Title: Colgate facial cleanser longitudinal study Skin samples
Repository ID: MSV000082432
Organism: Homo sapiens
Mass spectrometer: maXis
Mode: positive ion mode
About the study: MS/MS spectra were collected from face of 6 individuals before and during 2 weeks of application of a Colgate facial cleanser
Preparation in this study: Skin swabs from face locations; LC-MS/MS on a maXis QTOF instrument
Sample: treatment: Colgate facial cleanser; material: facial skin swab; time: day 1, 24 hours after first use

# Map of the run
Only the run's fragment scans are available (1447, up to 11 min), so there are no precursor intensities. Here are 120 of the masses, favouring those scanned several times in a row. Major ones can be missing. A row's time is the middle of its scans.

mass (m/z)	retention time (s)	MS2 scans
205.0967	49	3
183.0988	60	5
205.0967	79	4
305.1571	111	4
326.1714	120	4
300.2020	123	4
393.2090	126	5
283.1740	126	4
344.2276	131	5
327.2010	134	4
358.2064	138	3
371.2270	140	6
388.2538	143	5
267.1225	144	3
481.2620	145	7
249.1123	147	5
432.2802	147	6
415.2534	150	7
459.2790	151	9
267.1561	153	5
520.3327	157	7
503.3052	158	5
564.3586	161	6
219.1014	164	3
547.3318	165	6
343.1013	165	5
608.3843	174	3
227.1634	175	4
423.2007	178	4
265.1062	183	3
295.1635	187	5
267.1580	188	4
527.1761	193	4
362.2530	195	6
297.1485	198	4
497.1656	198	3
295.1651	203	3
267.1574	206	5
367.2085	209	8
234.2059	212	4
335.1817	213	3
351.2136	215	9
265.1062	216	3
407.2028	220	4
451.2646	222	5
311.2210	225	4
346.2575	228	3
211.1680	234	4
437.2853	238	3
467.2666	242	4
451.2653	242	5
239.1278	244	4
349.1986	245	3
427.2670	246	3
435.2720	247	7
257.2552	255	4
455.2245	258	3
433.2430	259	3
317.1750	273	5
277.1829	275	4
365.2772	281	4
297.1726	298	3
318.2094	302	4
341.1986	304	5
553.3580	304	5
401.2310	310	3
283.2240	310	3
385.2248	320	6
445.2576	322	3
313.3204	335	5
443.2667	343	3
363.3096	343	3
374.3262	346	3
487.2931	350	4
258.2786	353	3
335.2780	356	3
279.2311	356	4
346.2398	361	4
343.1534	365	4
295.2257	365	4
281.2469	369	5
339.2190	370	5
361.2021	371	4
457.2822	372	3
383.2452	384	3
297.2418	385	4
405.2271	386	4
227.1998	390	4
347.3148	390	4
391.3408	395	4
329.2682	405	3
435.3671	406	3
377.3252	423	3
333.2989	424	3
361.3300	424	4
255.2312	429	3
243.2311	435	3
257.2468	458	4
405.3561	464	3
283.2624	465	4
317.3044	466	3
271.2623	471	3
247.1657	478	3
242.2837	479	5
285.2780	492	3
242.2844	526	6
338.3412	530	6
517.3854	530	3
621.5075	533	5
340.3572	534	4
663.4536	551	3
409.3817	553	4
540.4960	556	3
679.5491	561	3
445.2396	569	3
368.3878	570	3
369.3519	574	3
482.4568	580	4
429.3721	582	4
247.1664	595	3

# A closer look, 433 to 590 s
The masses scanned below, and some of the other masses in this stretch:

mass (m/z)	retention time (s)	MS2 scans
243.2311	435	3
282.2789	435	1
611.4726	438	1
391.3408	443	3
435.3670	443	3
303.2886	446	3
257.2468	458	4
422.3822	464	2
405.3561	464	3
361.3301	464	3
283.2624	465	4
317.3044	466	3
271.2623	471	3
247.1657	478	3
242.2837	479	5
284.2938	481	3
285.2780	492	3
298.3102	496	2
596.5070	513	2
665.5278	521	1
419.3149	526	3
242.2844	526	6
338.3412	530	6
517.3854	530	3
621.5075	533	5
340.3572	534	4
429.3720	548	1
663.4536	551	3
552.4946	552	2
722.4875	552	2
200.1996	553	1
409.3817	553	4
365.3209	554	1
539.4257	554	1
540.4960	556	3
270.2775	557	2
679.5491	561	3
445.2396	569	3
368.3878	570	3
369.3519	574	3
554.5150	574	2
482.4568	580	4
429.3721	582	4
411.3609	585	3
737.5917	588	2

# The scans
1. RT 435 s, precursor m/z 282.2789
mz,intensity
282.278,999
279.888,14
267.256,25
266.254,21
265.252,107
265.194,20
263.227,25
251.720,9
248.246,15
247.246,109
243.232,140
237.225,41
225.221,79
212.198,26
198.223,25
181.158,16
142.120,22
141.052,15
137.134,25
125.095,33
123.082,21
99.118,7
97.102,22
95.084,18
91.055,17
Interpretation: Best ion formula, uncertain: C18H36NO+.

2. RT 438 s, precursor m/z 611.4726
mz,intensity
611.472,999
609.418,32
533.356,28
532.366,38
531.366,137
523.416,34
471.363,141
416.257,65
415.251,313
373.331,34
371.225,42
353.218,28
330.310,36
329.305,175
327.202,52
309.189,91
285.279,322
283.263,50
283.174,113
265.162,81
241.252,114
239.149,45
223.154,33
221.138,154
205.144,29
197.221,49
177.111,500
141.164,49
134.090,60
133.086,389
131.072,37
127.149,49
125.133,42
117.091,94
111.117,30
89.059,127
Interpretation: Ion C32H67O10+, likely [M+H]+ of C32H66O10; structure open. A better scan would help confirm this.
Candidates for C32H66O10 [M+H]+, with the chance of each:
  CCCCCCCCCCCCCCOCCOCCOCCOCCOCCOCCOCCOCCOCCO 0.27
  CC(C)(C)OCCCCCCCCCCCCOCCOCCOCCOCCOCCOCCOCCOCCO 0.06
  CCCCCCCCCCCCOCCCCOCCOCCOCCOCCOCCOCCOCCOCCO 0.03
  CCCCCCCCCCCCOCC(CC)OCCOCCOCCOCCOCCOCCOCCOCCO 0.03
  CCCCCCCCCCCCOCCC(C)OCCOCCOCCOCCOCCOCCOCCOCCO 0.03
  other 0.58
Peaks:
  89.059: C4H9O2+
  111.117: C8H15+
  117.091: C6H13O2+
  125.133: C9H17+
  127.149: C9H19+
  133.086: C6H13O3+
  141.164: C10H21+
  177.111: C8H17O4+
  205.144: C10H21O4+
  221.138: C10H21O5+
  223.154: C10H23O5+
  239.149: C10H23O6+
  241.252: C16H33O+
  265.162: C12H25O6+
  283.174: C12H27O7+
  283.263: C18H35O2+
  285.279: C18H37O2+
  309.189: C14H29O7+
  327.202: C14H31O8+
  329.305: C20H41O3+
  353.218: C16H33O8+
  371.225: C16H35O9+
  373.331: C22H45O4+
  415.251: C18H39O10+ loss of C14H28
  523.416: C28H59O8+ loss of C4H8O2
  611.472: precursor

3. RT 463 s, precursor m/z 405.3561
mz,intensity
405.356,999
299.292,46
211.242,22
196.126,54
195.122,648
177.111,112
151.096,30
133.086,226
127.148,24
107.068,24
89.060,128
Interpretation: [M+H]+ of C23H48O5; a weak lead is 2-[2-[2-(2-pentadecoxyethoxy)ethoxy]ethoxy]ethanol, CCCCCCCCCCCCCCCOCCOCCOCCOCCO or something close to it. Likely class: Organooxygen compounds.
Peaks:
  151.096: C6H15O4+
  195.122: C8H19O5+
  299.292: C19H39O2+ loss of C4H10O3
  405.356: precursor

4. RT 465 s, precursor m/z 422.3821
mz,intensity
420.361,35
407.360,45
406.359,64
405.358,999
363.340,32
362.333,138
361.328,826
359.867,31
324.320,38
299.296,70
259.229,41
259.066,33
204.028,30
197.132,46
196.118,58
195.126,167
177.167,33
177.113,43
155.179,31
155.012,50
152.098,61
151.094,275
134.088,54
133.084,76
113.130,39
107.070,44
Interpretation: Comes out with scan 3, and the two masses fit one molecule, C23H48O5, as [M+H]+ there and [M+NH4]+ here. That would make the ion C23H52NO5+.
Candidates for C23H48O5 [M+NH4]+, with the chance of each:
  2-[2-[2-(2-pentadecoxyethoxy)ethoxy]ethoxy]ethanol, CCCCCCCCCCCCCCCOCCOCCOCCOCCO 0.35
  other 0.65
Peaks:
  107.070: C4H11O3+
  196.118: C7H18NO5+
  361.328: C21H45O4+ loss of C2H7NO
  405.358: C23H49O5+ loss of NH3

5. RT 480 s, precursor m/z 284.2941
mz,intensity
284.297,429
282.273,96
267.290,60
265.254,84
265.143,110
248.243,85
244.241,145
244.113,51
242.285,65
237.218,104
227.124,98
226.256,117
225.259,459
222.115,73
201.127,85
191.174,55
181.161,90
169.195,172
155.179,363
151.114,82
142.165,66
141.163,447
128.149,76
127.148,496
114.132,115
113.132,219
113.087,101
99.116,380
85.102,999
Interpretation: Ion formula C18H38NO+; adduct and structure open.
Peaks:
  85.102: C6H13+ loss of C12H25NO
  99.116: C7H15+ loss of C11H23NO
  113.132: C8H17+ loss of C10H21NO
  127.148: C9H19+ loss of C9H19NO
  141.163: C10H21+ loss of C8H17NO
  155.179: C11H23+ loss of C7H15NO
  169.195: C12H25+ loss of C6H13NO
  225.259: C16H33+ loss of C2H5NO
  242.285: C16H36N+ loss of C2H2O
  284.297: precursor

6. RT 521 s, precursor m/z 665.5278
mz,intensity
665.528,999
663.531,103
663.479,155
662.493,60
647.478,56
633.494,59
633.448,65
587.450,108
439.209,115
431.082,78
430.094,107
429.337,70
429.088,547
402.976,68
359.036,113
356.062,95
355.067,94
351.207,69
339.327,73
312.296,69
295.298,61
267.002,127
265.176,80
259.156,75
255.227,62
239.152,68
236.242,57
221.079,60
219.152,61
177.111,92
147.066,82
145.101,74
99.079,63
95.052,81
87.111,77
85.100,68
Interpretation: Small ions: 145.101 C11H13+, 85.100 C6H13+. Formula: undetermined. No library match.

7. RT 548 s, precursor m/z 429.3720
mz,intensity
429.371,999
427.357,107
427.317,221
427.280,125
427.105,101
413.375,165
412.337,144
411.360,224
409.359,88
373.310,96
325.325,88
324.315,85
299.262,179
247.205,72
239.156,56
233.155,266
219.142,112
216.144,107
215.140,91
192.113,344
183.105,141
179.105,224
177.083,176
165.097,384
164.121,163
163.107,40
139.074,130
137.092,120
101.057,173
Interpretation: Best ion formula, uncertain: C29H49O2+.

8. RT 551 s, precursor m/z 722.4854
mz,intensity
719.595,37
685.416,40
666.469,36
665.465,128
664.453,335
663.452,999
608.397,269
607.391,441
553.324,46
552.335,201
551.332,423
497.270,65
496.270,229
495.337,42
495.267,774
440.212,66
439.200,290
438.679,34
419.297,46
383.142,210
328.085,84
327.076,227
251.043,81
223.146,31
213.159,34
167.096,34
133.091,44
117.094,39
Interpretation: Best ion formula, uncertain: C44H69NO5P+.
Peaks:
  327.076: C18H16O4P+
  439.200: C26H32O4P+
  495.267: C30H40O4P+
  551.332: C34H48O4P+ loss of C10H21NO
  607.391: C38H56O4P+ loss of C6H13NO
  663.452: C42H64O4P+ loss of C2H5NO
  665.465: C42H66O4P+ loss of C2H3NO

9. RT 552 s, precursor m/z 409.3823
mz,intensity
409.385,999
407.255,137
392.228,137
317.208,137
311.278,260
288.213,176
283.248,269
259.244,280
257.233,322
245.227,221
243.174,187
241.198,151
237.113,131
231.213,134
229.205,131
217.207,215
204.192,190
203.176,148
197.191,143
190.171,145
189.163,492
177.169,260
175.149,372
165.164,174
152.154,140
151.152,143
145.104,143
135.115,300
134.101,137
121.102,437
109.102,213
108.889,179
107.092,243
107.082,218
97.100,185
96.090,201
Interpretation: Best ion formula, uncertain: C30H49+. Some main peaks are unassigned, so the spectrum may be mixed.

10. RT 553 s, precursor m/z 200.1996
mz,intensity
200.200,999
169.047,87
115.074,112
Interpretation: Best ion formula, uncertain: C12H26NO+. A better scan would help confirm this.

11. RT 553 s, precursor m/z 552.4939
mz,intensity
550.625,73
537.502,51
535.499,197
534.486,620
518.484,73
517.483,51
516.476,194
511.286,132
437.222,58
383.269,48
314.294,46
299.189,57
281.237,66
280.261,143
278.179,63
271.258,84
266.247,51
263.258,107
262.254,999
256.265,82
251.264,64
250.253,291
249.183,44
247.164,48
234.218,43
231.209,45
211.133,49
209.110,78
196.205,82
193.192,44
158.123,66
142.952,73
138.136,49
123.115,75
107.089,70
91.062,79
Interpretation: Best ion formula, uncertain: C34H66NO4+.
Peaks:
  123.115: C9H15+
  196.205: C13H26N+
  211.133: C12H19O3+
  231.209: C17H27+
  249.183: C16H25O2+
  250.253: C17H32N+
  256.265: C16H34NO+
  262.254: C18H32N+
  266.247: C17H32NO+
  280.261: C18H34NO+
  516.476: C34H62NO2+ loss of 2 H2O
  534.486: C34H64NO3+ loss of H2O

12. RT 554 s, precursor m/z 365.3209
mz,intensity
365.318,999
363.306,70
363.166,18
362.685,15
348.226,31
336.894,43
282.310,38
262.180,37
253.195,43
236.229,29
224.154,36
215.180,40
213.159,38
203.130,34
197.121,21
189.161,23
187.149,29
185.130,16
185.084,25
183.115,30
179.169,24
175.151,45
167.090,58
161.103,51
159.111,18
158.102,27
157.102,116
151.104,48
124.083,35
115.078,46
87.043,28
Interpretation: Best ion formula, uncertain: C27H41+. A better scan would help confirm this.

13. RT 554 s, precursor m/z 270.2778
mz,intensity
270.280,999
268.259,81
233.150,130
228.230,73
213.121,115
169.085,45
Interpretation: Best ion formula, uncertain: C17H36NO+. A better scan would help confirm this.

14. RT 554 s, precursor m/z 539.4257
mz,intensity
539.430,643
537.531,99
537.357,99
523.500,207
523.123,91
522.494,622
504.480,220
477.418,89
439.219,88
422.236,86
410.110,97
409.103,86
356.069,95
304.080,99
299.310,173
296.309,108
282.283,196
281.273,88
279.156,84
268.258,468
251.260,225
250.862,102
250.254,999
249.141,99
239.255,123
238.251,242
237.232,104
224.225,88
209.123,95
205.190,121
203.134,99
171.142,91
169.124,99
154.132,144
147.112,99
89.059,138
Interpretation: Small ions: 89.059 C4H9O2+. Formula: undetermined. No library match.

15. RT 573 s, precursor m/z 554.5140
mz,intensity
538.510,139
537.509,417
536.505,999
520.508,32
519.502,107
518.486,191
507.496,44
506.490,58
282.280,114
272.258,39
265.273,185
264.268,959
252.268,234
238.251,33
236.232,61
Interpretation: C34H67NO4, [M+H]+: Cer 34:1;O3 or an isomer (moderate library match). Only the total of carbons and double bonds is known. (ceramide).
Peaks:
  252.268: C17H34N+
  272.258: C16H34NO2+
  282.280: C18H36NO+
  506.490: C33H64NO2+ loss of CH4O2
  536.505: C34H66NO3+ loss of H2O

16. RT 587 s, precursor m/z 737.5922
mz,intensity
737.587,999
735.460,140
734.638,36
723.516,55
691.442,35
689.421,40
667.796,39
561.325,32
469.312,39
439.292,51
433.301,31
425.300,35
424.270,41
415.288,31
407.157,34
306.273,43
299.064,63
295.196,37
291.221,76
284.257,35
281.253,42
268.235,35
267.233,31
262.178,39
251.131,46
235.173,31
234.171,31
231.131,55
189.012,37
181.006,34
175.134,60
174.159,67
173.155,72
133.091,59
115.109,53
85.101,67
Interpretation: Small ions: 174.159 C8H20N3O+, 85.101 C6H13+. Formula: undetermined. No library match.

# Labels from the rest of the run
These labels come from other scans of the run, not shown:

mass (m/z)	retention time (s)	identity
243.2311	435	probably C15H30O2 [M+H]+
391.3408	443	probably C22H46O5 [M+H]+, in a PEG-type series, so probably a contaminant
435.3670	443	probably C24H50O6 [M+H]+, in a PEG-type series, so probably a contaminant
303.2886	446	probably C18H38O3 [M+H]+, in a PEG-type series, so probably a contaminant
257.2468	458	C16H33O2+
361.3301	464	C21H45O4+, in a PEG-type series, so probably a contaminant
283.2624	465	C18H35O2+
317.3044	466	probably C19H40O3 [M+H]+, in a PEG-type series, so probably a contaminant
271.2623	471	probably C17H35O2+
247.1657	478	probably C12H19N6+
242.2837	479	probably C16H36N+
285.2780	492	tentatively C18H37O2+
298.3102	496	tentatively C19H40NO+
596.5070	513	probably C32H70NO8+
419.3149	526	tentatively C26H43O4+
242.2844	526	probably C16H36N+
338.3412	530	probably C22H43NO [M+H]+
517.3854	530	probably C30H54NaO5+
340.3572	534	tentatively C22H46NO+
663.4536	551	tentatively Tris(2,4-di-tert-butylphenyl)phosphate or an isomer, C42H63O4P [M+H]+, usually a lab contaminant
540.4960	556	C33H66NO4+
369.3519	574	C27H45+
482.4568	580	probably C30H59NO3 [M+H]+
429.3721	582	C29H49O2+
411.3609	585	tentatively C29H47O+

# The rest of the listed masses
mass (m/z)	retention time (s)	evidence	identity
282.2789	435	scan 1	tentatively C18H36NO+
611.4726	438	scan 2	probably C32H66O10 [M+H]+
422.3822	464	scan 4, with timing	probably [M+NH4]+ of the molecule that gives 405.3561 (C23H48O5), usually a lab contaminant
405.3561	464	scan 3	tentatively 2-[2-[2-(2-pentadecoxyethoxy)ethoxy]ethoxy]ethanol or an isomer, C23H48O5 [M+H]+, usually a lab contaminant
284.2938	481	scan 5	C18H38NO+
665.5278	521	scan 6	no label
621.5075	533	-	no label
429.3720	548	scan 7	tentatively C29H49O2+
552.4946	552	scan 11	tentatively C34H66NO4+
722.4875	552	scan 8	tentatively C44H69NO5P+
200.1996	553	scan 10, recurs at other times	tentatively C12H26NO+ (perhaps background, or a peak's tail)
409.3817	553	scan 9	tentatively C30H49+ (the spectrum may be mixed)
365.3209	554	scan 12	tentatively C27H41+
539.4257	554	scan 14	no label
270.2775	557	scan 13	tentatively C17H36NO+
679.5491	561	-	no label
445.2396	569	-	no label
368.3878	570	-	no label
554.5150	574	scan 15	tentatively Cer 34:1;O3 or an isomer, C34H67NO4 [M+H]+
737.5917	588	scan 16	no label

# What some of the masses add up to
- At 464 s, 2 masses probably come from one molecule, tentatively 2-[2-[2-(2-pentadecoxyethoxy)ethoxy]ethoxy]ethanol or an isomer (C23H48O5), usually a lab contaminant: 405.3561 [M+H]+ and 422.3822 [M+NH4]+.